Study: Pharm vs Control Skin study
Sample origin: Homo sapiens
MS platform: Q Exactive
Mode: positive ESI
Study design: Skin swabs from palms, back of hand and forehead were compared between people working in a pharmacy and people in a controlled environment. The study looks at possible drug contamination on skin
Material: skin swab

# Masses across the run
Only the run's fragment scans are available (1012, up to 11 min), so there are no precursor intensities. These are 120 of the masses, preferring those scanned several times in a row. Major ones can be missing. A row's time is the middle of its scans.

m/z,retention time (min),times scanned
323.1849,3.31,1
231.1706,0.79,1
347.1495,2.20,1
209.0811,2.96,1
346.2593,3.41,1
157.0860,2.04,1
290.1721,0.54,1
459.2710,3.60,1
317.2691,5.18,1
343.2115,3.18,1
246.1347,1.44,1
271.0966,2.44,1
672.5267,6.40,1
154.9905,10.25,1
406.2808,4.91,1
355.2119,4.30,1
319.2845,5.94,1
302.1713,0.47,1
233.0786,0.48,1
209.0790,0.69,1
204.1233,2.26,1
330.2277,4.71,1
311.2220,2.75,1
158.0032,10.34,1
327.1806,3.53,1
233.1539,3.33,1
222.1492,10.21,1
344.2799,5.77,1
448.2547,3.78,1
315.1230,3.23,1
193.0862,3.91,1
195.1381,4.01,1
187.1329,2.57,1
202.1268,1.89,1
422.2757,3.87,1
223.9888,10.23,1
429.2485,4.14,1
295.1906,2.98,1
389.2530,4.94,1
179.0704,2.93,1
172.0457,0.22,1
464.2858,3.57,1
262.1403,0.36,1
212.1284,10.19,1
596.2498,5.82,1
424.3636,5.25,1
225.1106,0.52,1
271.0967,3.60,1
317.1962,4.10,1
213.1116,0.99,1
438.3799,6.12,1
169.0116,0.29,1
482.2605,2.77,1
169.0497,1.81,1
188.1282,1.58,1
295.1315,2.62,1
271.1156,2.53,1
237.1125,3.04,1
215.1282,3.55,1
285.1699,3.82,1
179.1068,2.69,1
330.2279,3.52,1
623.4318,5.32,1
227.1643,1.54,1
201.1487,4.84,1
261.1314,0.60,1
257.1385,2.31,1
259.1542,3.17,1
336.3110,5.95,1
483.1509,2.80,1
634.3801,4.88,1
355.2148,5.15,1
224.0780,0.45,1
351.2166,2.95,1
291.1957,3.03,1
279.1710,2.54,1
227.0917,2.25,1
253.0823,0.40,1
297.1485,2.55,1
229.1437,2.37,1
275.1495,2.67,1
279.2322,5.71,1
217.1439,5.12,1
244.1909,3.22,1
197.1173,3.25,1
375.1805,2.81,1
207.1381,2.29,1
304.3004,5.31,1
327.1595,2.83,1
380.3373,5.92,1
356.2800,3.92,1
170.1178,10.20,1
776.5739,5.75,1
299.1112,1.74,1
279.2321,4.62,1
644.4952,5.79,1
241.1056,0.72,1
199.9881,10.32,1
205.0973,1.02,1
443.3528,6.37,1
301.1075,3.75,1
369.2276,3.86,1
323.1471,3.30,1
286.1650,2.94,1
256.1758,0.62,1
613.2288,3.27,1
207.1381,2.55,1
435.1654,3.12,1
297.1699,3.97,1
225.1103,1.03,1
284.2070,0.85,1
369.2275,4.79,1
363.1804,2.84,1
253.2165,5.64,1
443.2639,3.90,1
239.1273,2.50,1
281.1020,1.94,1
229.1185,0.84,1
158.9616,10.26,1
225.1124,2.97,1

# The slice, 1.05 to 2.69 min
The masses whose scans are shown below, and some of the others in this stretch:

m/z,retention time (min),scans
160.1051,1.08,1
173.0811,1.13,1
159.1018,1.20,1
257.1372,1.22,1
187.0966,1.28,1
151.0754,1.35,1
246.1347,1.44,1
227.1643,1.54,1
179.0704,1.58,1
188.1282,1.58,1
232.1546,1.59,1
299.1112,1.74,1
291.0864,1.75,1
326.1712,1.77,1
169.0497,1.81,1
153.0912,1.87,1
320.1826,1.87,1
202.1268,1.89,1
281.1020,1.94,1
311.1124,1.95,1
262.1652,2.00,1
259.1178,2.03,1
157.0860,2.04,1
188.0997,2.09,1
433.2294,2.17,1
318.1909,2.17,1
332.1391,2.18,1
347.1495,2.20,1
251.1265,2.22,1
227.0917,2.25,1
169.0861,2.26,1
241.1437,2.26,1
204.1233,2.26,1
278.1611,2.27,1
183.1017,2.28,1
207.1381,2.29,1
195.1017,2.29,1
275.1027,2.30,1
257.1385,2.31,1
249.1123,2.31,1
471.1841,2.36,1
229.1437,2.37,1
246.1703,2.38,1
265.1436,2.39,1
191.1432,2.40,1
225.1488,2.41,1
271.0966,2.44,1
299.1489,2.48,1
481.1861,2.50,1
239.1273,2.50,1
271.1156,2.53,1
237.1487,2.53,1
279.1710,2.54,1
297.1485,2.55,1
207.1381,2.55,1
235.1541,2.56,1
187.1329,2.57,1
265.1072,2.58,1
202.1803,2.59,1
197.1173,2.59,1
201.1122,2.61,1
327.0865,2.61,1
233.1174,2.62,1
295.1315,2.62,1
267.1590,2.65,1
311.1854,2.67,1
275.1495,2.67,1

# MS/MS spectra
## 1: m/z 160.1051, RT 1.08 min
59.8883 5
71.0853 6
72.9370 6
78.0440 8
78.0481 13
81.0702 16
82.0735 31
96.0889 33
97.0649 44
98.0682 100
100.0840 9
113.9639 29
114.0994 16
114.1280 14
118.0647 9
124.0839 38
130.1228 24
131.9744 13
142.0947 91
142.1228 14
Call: Composition C8H15O3+; not identified further. The selected precursor is its M+1 isotope peak.

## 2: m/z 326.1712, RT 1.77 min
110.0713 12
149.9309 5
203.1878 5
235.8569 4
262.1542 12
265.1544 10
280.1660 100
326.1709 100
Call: Likely formula C15H23N3O5 ([M+H]+, ion C15H24N3O5+). Estimated probability 0.93.
Peak assignments:
m/z 110.0713 C5H8N3+
m/z 265.1544 C14H21N2O3+
m/z 280.1660 C14H22N3O3+
m/z 326.1709 precursor
Structure candidates for C15H23N3O5 [M+H]+, most likely first:
O=C(O)CCCCCCCC(=O)NC(Cc1cnc[nH]1)C(=O)O (in silico) 0.15
other 0.85

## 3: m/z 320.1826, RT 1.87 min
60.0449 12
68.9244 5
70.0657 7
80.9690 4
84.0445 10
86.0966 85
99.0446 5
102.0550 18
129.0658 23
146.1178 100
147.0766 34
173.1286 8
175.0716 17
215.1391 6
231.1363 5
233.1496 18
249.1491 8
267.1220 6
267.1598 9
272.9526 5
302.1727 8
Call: Likely formula C13H25N3O6 ([M+H]+, ion C13H26N3O6+). Estimated probability 0.97.
Peak assignments:
m/z 60.0449 C2H6NO+
m/z 70.0657 C4H8N+
m/z 84.0445 C4H6NO+
m/z 86.0966 C5H12N+
m/z 99.0446 C5H7O2+
m/z 102.0550 C4H8NO2+
m/z 129.0658 C5H9N2O2+
m/z 146.1178 C7H16NO2+
m/z 147.0766 C5H11N2O3+
m/z 173.1286 C8H17N2O2+
m/z 175.0716 C6H11N2O4+
m/z 215.1391 C10H19N2O3+
m/z 233.1496 C10H21N2O4+
Structure candidates for C13H25N3O6 [M+H]+, most likely first:
COC(=O)C(CC(C)C)NC(=O)C(CO)NC(=O)C(N)CO (in silico) 0.19
CCC(C)C(NC(=O)C(CO)NC(=O)C(N)CO)C(=O)OC (in silico) 0.03
other 0.78

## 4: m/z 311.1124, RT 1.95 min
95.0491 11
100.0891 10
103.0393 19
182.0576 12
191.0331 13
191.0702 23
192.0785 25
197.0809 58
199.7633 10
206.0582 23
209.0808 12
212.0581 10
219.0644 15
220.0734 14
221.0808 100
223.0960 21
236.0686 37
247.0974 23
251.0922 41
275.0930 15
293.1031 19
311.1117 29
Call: Composition C15H19O7+; not identified further. Estimated probability 0.99.
Peak assignments:
m/z 95.0491 C6H7O+
m/z 103.0393 C4H7O3+
m/z 182.0576 C9H10O4+•
m/z 191.0331 C10H7O4+
m/z 191.0702 C11H11O3+
m/z 192.0785 C11H12O3+•
m/z 197.0809 C10H13O4+
m/z 206.0582 C11H10O4+•
m/z 209.0808 C11H13O4+
m/z 220.0734 C12H12O4+•
m/z 221.0808 C12H13O4+
m/z 223.0960 C12H15O4+
m/z 236.0686 C12H12O5+•
m/z 247.0974 C14H15O4+
m/z 251.0922 C13H15O5+
m/z 293.1031 C15H17O6+
m/z 311.1117 precursor

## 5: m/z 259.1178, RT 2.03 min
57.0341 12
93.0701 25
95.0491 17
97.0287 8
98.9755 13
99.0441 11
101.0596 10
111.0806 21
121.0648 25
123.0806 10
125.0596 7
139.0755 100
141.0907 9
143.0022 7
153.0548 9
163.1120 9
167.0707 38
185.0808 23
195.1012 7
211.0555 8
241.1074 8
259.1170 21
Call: Likely formula C12H18O6 ([M+H]+, ion C12H19O6+). Estimated probability 0.82.
Peak assignments:
m/z 57.0341 C3H5O+
m/z 93.0701 C7H9+
m/z 95.0491 C6H7O+
m/z 97.0287 C5H5O2+
m/z 99.0441 C5H7O2+
m/z 101.0596 C5H9O2+
m/z 111.0806 C7H11O+
m/z 121.0648 C8H9O+
m/z 125.0596 C7H9O2+
m/z 139.0755 C8H11O2+
m/z 141.0907 C8H13O2+
m/z 153.0548 C8H9O3+
m/z 163.1120 C11H15O+
m/z 167.0707 C9H11O3+
m/z 185.0808 C9H13O4+
m/z 195.1012 C11H15O3+
m/z 241.1074 C12H17O5+
m/z 259.1170 precursor

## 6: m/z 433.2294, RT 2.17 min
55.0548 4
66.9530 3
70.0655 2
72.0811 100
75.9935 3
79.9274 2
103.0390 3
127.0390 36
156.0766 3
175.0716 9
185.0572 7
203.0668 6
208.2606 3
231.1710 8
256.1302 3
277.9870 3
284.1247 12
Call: Likely formula C18H32N4O8 ([M+H]+, ion C18H33N4O8+). Estimated probability 0.99.
Peak assignments:
m/z 72.0811 C4H10N+
m/z 127.0390 C6H7O3+
m/z 175.0716 C6H11N2O4+
m/z 203.0668 C7H11N2O5+
m/z 231.1710 C11H23N2O3+
m/z 284.1247 C12H18N3O5+
Structure candidates for C18H32N4O8 [M+H]+, most likely first:
CC(C)CC(NC(=O)C(NC(=O)C(CO)NC(=O)C(N)CC(=O)O)C(C)C)C(=O)O (in silico) 0.09
CC(C)CC(NC(=O)C(NC(=O)C(CC(=O)O)NC(=O)C(N)CO)C(C)C)C(=O)O (in silico) 0.04
other 0.87

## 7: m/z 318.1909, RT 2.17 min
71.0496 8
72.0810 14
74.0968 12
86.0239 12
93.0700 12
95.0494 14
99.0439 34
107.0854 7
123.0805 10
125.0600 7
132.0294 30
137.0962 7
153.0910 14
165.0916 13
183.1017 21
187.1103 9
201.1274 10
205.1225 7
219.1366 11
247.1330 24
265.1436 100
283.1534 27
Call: Composition C15H28NO6+; not identified further. Estimated probability 0.97.
Peak assignments:
m/z 71.0496 C4H7O+
m/z 93.0700 C7H9+
m/z 95.0494 C6H7O+
m/z 99.0439 C5H7O2+
m/z 107.0854 C8H11+
m/z 125.0600 C7H9O2+
m/z 137.0962 C9H13O+
m/z 153.0910 C9H13O2+
m/z 165.0916 C10H13O2+
m/z 183.1017 C10H15O3+
m/z 201.1274 C14H17O+
m/z 205.1225 C13H17O2+
m/z 247.1330 C15H19O3+
m/z 265.1436 C15H21O4+
m/z 283.1534 C15H23O5+

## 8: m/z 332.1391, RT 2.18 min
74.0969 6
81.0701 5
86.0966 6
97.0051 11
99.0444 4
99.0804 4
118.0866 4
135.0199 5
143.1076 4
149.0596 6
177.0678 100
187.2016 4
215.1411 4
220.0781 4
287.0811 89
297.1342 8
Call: Neutral losses: C2H7N to 287.0811. Fragments with one fitting formula: 86.0966 C5H12N+, 74.0969 C4H12N+. Formula candidates: C11H28NO6P2+ 0.08. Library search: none.

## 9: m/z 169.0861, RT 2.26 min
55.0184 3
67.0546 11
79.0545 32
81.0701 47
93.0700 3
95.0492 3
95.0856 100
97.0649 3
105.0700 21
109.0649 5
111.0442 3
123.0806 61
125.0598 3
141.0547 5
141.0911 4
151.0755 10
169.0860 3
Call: Composition C9H13O3+; not identified further. Estimated probability 1.00.
Peak assignments:
m/z 67.0546 C5H7+
m/z 79.0545 C6H7+
m/z 81.0701 C6H9+
m/z 95.0856 C7H11+
m/z 105.0700 C8H9+
m/z 109.0649 C7H9O+
m/z 141.0547 C7H9O3+
m/z 151.0755 C9H11O2+
m/z 169.0860 precursor

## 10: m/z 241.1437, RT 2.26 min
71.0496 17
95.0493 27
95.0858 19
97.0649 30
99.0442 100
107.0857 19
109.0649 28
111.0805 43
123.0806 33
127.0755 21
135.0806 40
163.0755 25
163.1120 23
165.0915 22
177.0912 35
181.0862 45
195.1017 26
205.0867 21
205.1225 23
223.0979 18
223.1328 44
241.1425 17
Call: Composition C13H21O4+; not identified further. Estimated probability 0.99.
Peak assignments:
m/z 71.0496 C4H7O+
m/z 95.0493 C6H7O+
m/z 95.0858 C7H11+
m/z 97.0649 C6H9O+
m/z 99.0442 C5H7O2+
m/z 107.0857 C8H11+
m/z 109.0649 C7H9O+
m/z 111.0805 C7H11O+
m/z 127.0755 C7H11O2+
m/z 135.0806 C9H11O+
m/z 163.0755 C10H11O2+
m/z 163.1120 C11H15O+
m/z 165.0915 C10H13O2+
m/z 177.0912 C11H13O2+
m/z 181.0862 C10H13O3+
m/z 195.1017 C11H15O3+
m/z 205.1225 C13H17O2+
m/z 223.1328 C13H19O3+
m/z 241.1425 precursor

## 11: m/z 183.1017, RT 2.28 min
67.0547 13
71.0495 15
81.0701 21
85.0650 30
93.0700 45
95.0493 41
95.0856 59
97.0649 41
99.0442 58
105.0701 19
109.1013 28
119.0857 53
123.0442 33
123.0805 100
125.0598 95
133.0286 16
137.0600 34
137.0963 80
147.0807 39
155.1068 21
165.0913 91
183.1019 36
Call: Composition C10H15O3+; not identified further. Estimated probability 1.00.
Peak assignments:
m/z 67.0547 C5H7+
m/z 71.0495 C4H7O+
m/z 81.0701 C6H9+
m/z 85.0650 C5H9O+
m/z 93.0700 C7H9+
m/z 95.0493 C6H7O+
m/z 95.0856 C7H11+
m/z 97.0649 C6H9O+
m/z 99.0442 C5H7O2+
m/z 105.0701 C8H9+
m/z 109.1013 C8H13+
m/z 119.0857 C9H11+
m/z 123.0442 C7H7O2+
m/z 125.0598 C7H9O2+
m/z 137.0600 C8H9O2+
m/z 137.0963 C9H13O+
m/z 147.0807 C10H11O+
m/z 155.1068 C9H15O2+
m/z 165.0913 C10H13O2+
m/z 183.1019 precursor

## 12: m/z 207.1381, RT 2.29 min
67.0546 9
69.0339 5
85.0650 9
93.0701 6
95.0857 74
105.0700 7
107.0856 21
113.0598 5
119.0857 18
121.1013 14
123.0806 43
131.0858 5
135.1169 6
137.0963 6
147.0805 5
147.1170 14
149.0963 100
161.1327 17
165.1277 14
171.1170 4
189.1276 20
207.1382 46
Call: Composition C13H19O2+; not identified further. Estimated probability 1.00.
Peak assignments:
m/z 67.0546 C5H7+
m/z 69.0339 C4H5O+
m/z 85.0650 C5H9O+
m/z 93.0701 C7H9+
m/z 95.0857 C7H11+
m/z 105.0700 C8H9+
m/z 107.0856 C8H11+
m/z 113.0598 C6H9O2+
m/z 119.0857 C9H11+
m/z 121.1013 C9H13+
m/z 131.0858 C10H11+
m/z 135.1169 C10H15+
m/z 137.0963 C9H13O+
m/z 147.0805 C10H11O+
m/z 147.1170 C11H15+
m/z 149.0963 C10H13O+
m/z 161.1327 C12H17+
m/z 165.1277 C11H17O+
m/z 171.1170 C13H15+
m/z 189.1276 C13H17O+
m/z 207.1382 precursor

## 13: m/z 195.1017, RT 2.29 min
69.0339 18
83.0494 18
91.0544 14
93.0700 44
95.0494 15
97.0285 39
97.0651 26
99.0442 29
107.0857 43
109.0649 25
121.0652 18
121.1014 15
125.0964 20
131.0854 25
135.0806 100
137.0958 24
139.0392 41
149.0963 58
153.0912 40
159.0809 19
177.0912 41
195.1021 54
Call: Composition C11H15O3+; not identified further. Estimated probability 1.00.
Peak assignments:
m/z 69.0339 C4H5O+
m/z 83.0494 C5H7O+
m/z 91.0544 C7H7+
m/z 93.0700 C7H9+
m/z 95.0494 C6H7O+
m/z 97.0285 C5H5O2+
m/z 97.0651 C6H9O+
m/z 99.0442 C5H7O2+
m/z 107.0857 C8H11+
m/z 109.0649 C7H9O+
m/z 121.0652 C8H9O+
m/z 121.1014 C9H13+
m/z 125.0964 C8H13O+
m/z 131.0854 C10H11+
m/z 135.0806 C9H11O+
m/z 137.0958 C9H13O+
m/z 139.0392 C7H7O3+
m/z 149.0963 C10H13O+
m/z 153.0912 C9H13O2+
m/z 159.0809 C11H11O+
m/z 177.0912 C11H13O2+
m/z 195.1021 precursor

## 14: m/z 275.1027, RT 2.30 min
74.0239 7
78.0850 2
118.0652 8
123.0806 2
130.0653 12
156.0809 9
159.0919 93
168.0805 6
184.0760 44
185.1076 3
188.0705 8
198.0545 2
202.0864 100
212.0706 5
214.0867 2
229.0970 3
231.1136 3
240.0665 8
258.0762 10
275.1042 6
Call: C14H15N2O4+ fits the precursor's mass; [M+H]+ of C14H14N2O4. Structure not assigned.
Peak assignments:
m/z 74.0239 C2H4NO2+
m/z 118.0652 C8H8N+
m/z 130.0653 C9H8N+
m/z 156.0809 C11H10N+
m/z 159.0919 C10H11N2+
m/z 168.0805 C12H10N+
m/z 184.0760 C12H10NO+
m/z 188.0705 C11H10NO2+
m/z 202.0864 C12H12NO2+
m/z 212.0706 C13H10NO2+
m/z 240.0665 C14H10NO3+
m/z 258.0762 C14H12NO4+
m/z 275.1042 precursor

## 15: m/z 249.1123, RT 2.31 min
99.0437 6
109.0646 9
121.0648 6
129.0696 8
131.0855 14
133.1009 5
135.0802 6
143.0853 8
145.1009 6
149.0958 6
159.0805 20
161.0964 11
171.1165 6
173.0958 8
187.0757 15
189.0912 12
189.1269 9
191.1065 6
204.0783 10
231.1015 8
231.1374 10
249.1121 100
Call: Composition C14H17O4+; not identified further. Estimated probability 0.99.
Peak assignments:
m/z 99.0437 C5H7O2+
m/z 109.0646 C7H9O+
m/z 121.0648 C8H9O+
m/z 129.0696 C10H9+
m/z 131.0855 C10H11+
m/z 133.1009 C10H13+
m/z 135.0802 C9H11O+
m/z 143.0853 C11H11+
m/z 145.1009 C11H13+
m/z 149.0958 C10H13O+
m/z 159.0805 C11H11O+
m/z 161.0964 C11H13O+
m/z 171.1165 C13H15+
m/z 173.0958 C12H13O+
m/z 187.0757 C12H11O2+
m/z 189.0912 C12H13O2+
m/z 191.1065 C12H15O2+
m/z 204.0783 C12H12O3+•
m/z 231.1015 C14H15O3+
m/z 249.1121 precursor

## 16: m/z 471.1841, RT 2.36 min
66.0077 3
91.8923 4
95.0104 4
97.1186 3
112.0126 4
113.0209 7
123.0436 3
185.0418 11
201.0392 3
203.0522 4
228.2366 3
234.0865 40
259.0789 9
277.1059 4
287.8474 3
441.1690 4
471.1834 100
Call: Likely formula C20H32O11 ([M+Na]+, ion C20H32NaO11+). Estimated probability 0.95.
Peak assignments:
m/z 95.0104 C3H4NaO2+
m/z 113.0209 C3H6NaO3+
m/z 123.0436 C7H7O2+
m/z 185.0418 C6H10NaO5+
m/z 201.0392 C8H9O6+
m/z 203.0522 C6H12NaO6+
m/z 234.0865 C11H15NaO4+•
m/z 259.0789 C9H16NaO7+
m/z 277.1059 C13H18NaO5+
m/z 471.1834 precursor
Structure candidates for C20H32O11 [M+Na]+, most likely first:
COc1cc(CCCO)cc(OC)c1OC(CO)COC1OC(CO)C(O)C(O)C1O (in silico) 0.19
COc1cc(OC(CO)COC2OC(CO)C(O)C(O)C2O)c(OC)cc1CCCO 0.13
other 0.68

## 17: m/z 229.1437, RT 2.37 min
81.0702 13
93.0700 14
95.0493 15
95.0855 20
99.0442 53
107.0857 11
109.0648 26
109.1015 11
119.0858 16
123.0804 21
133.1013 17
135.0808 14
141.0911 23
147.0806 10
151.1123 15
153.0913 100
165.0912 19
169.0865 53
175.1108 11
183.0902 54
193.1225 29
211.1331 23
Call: Likely formula C12H20O4 ([M+H]+, ion C12H21O4+). Estimated probability 0.95.
Peak assignments:
m/z 81.0702 C6H9+
m/z 93.0700 C7H9+
m/z 95.0493 C6H7O+
m/z 95.0855 C7H11+
m/z 99.0442 C5H7O2+
m/z 107.0857 C8H11+
m/z 109.0648 C7H9O+
m/z 109.1015 C8H13+
m/z 119.0858 C9H11+
m/z 133.1013 C10H13+
m/z 135.0808 C9H11O+
m/z 141.0911 C8H13O2+
m/z 147.0806 C10H11O+
m/z 151.1123 C10H15O+
m/z 153.0913 C9H13O2+
m/z 165.0912 C10H13O2+
m/z 169.0865 C9H13O3+
m/z 193.1225 C12H17O2+
m/z 211.1331 C12H19O3+

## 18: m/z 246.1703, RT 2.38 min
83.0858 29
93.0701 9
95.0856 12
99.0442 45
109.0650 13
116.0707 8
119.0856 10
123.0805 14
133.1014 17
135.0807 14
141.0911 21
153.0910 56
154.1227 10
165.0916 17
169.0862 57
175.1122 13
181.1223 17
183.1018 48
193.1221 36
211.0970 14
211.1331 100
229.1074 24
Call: Elutes with scan 17, and the two masses fit one molecule, C12H20O4, as [M+H]+ there and [M+NH4]+ here. So this ion is probably C12H24NO4+.
Peak assignments:
m/z 83.0858 C6H11+
m/z 93.0701 C7H9+
m/z 95.0856 C7H11+
m/z 99.0442 C5H7O2+
m/z 109.0650 C7H9O+
m/z 119.0856 C9H11+
m/z 133.1014 C10H13+
m/z 135.0807 C9H11O+
m/z 141.0911 C8H13O2+
m/z 153.0910 C9H13O2+
m/z 154.1227 C9H16NO+
m/z 165.0916 C10H13O2+
m/z 169.0862 C9H13O3+
m/z 175.1122 C12H15O+
m/z 181.1223 C11H17O2+
m/z 183.1018 C10H15O3+
m/z 193.1221 C12H17O2+
m/z 211.1331 C12H19O3+

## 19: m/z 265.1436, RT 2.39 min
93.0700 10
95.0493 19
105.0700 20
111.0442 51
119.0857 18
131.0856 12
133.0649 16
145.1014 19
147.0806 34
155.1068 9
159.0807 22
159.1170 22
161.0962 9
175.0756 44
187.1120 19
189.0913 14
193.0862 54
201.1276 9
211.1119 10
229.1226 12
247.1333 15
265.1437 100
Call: Composition C15H21O4+; not identified further. Estimated probability 1.00.
Peak assignments:
m/z 93.0700 C7H9+
m/z 95.0493 C6H7O+
m/z 105.0700 C8H9+
m/z 111.0442 C6H7O2+
m/z 119.0857 C9H11+
m/z 131.0856 C10H11+
m/z 133.0649 C9H9O+
m/z 145.1014 C11H13+
m/z 147.0806 C10H11O+
m/z 155.1068 C9H15O2+
m/z 159.0807 C11H11O+
m/z 159.1170 C12H15+
m/z 161.0962 C11H13O+
m/z 175.0756 C11H11O2+
m/z 187.1120 C13H15O+
m/z 189.0913 C12H13O2+
m/z 193.0862 C11H13O3+
m/z 201.1276 C14H17O+
m/z 211.1119 C15H15O+
m/z 229.1226 C15H17O2+
m/z 247.1333 C15H19O3+
m/z 265.1437 precursor

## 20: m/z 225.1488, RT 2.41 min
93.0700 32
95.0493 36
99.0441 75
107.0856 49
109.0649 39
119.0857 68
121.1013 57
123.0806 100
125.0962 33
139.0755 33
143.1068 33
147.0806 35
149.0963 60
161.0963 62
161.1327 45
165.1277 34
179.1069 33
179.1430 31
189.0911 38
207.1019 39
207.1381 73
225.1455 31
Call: Likely formula C13H20O3 ([M+H]+, ion C13H21O3+). Estimated probability 0.89.
Peak assignments:
m/z 93.0700 C7H9+
m/z 95.0493 C6H7O+
m/z 99.0441 C5H7O2+
m/z 107.0856 C8H11+
m/z 109.0649 C7H9O+
m/z 119.0857 C9H11+
m/z 121.1013 C9H13+
m/z 125.0962 C8H13O+
m/z 139.0755 C8H11O2+
m/z 143.1068 C8H15O2+
m/z 147.0806 C10H11O+
m/z 149.0963 C10H13O+
m/z 161.0963 C11H13O+
m/z 161.1327 C12H17+
m/z 165.1277 C11H17O+
m/z 179.1069 C11H15O2+
m/z 179.1430 C12H19O+
m/z 207.1381 C13H19O2+

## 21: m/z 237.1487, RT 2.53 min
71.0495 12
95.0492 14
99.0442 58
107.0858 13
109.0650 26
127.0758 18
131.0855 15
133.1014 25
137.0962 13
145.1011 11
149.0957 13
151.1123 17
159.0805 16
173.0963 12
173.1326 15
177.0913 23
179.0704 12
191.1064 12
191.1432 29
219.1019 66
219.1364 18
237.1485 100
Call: Composition C14H21O3+; not identified further. Estimated probability 0.99.
Peak assignments:
m/z 71.0495 C4H7O+
m/z 95.0492 C6H7O+
m/z 99.0442 C5H7O2+
m/z 107.0858 C8H11+
m/z 109.0650 C7H9O+
m/z 127.0758 C7H11O2+
m/z 131.0855 C10H11+
m/z 133.1014 C10H13+
m/z 137.0962 C9H13O+
m/z 145.1011 C11H13+
m/z 149.0957 C10H13O+
m/z 151.1123 C10H15O+
m/z 159.0805 C11H11O+
m/z 173.0963 C12H13O+
m/z 173.1326 C13H17+
m/z 177.0913 C11H13O2+
m/z 179.0704 C10H11O3+
m/z 191.1064 C12H15O2+
m/z 191.1432 C13H19O+
m/z 237.1485 precursor

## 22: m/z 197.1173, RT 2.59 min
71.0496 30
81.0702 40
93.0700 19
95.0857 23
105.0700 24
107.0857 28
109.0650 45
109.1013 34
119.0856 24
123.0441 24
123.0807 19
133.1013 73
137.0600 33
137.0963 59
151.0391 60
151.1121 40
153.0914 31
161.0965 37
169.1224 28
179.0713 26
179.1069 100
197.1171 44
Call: Composition C11H17O3+; not identified further. Estimated probability 1.00.
Peak assignments:
m/z 71.0496 C4H7O+
m/z 81.0702 C6H9+
m/z 93.0700 C7H9+
m/z 95.0857 C7H11+
m/z 105.0700 C8H9+
m/z 107.0857 C8H11+
m/z 109.0650 C7H9O+
m/z 109.1013 C8H13+
m/z 119.0856 C9H11+
m/z 123.0441 C7H7O2+
m/z 133.1013 C10H13+
m/z 137.0600 C8H9O2+
m/z 137.0963 C9H13O+
m/z 151.1121 C10H15O+
m/z 153.0914 C9H13O2+
m/z 161.0965 C11H13O+
m/z 169.1224 C10H17O2+
m/z 179.1069 C11H15O2+
m/z 197.1171 precursor

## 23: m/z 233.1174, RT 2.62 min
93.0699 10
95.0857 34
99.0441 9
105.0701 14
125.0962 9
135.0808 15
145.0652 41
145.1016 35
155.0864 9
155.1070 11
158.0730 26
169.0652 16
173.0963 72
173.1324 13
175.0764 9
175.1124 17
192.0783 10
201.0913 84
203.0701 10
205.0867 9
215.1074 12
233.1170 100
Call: Composition C14H17O3+; not identified further. Estimated probability 0.99.
Peak assignments:
m/z 93.0699 C7H9+
m/z 95.0857 C7H11+
m/z 99.0441 C5H7O2+
m/z 105.0701 C8H9+
m/z 125.0962 C8H13O+
m/z 135.0808 C9H11O+
m/z 145.0652 C10H9O+
m/z 145.1016 C11H13+
m/z 155.0864 C12H11+
m/z 158.0730 C11H10O+•
m/z 169.0652 C12H9O+
m/z 173.0963 C12H13O+
m/z 175.0764 C11H11O2+
m/z 175.1124 C12H15O+
m/z 192.0783 C11H12O3+•
m/z 201.0913 C13H13O2+
m/z 203.0701 C12H11O3+
m/z 205.0867 C12H13O3+
m/z 215.1074 C14H15O2+
m/z 233.1170 precursor

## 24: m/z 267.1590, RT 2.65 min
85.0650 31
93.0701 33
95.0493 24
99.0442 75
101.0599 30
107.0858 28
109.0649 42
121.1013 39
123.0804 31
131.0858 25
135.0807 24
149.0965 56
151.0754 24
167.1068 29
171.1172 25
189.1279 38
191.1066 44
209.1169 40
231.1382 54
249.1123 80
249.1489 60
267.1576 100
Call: Neutral losses: H2O to 249.1489, 2 H2O to 231.1382, C6H10O4 to 121.1013. Fragments with one fitting formula: 149.0965 C10H13O+, 135.0807 C9H11O+, 131.0858 C10H11+, 121.1013 C9H13+, 109.0649 C7H9O+, 107.0858 C8H11+, 101.0599 C5H9O2+, 99.0442 C5H7O2+, 95.0493 C6H7O+, 93.0701 C7H9+, 85.0650 C5H9O+. No confident formula. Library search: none.

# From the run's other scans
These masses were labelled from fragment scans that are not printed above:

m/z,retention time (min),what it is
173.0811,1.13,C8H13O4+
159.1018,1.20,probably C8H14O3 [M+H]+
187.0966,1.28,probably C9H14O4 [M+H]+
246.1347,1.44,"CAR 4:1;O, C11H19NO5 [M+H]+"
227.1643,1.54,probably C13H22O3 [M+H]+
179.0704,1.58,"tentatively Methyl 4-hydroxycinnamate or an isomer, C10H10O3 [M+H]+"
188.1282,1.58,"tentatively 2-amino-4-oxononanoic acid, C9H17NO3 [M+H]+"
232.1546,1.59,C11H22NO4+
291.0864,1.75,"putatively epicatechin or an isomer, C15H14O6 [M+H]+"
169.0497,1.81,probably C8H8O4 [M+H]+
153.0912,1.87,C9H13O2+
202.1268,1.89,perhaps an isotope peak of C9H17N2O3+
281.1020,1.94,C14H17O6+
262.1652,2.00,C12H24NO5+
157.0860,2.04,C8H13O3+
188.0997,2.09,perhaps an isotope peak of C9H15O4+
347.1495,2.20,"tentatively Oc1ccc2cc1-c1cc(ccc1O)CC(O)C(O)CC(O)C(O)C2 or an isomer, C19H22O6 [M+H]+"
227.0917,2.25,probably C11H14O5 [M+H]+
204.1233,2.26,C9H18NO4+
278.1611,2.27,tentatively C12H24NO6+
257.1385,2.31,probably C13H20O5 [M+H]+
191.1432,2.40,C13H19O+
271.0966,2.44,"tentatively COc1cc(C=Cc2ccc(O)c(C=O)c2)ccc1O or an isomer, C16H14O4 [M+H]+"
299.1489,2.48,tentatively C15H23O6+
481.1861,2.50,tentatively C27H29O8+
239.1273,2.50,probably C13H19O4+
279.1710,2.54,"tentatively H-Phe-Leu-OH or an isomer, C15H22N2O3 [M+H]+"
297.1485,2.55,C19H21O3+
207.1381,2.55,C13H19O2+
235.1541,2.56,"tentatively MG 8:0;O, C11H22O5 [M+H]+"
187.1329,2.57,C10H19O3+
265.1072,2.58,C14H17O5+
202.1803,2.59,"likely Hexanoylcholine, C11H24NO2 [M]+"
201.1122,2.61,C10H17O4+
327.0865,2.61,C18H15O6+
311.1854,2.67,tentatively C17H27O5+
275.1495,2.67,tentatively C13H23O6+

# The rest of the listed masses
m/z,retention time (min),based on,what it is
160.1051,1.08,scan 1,perhaps an isotope peak of C8H15O3+
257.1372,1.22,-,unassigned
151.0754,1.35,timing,probably [M+H-2H2O]+ of the molecule that gives 187.0966 (C9H14O4)
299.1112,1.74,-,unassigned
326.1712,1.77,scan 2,probably C15H23N3O5 [M+H]+
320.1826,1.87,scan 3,probably C13H25N3O6 [M+H]+
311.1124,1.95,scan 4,C15H19O7+
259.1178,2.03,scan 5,probably C12H18O6 [M+H]+
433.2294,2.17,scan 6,probably C18H32N4O8 [M+H]+
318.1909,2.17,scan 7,C15H28NO6+
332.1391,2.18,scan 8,unassigned
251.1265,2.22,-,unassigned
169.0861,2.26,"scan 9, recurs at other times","C9H13O3+ (perhaps background, or a peak's tail)"
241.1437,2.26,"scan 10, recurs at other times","C13H21O4+ (perhaps background, or a peak's tail)"
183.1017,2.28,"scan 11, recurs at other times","C10H15O3+ (perhaps background, or a peak's tail)"
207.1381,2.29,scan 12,C13H19O2+
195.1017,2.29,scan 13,C11H15O3+
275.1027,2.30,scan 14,probably C14H14N2O4 [M+H]+
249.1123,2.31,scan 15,C14H17O4+
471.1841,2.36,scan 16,probably C20H32O11 [M+Na]+
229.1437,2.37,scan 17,probably C12H20O4 [M+H]+
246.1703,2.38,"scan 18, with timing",probably [M+NH4]+ of the molecule that gives 229.1437 (C12H20O4)
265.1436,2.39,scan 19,C15H21O4+
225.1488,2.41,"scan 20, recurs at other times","probably C13H20O3 [M+H]+ (perhaps background, or a peak's tail)"
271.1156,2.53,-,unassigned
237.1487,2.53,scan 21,C14H21O3+
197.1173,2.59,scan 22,C11H17O3+
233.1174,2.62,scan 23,C14H17O3+
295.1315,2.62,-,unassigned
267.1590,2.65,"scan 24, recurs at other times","unassigned (perhaps background, or a peak's tail)"

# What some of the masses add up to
- At 1.28 min, 2 masses probably come from one molecule, C9H14O4: 187.0966 [M+H]+ and 151.0754 [M+H-2H2O]+.
- At 2.37 min, 2 masses probably come from one molecule, C12H20O4: 229.1437 [M+H]+ and 246.1703 [M+NH4]+.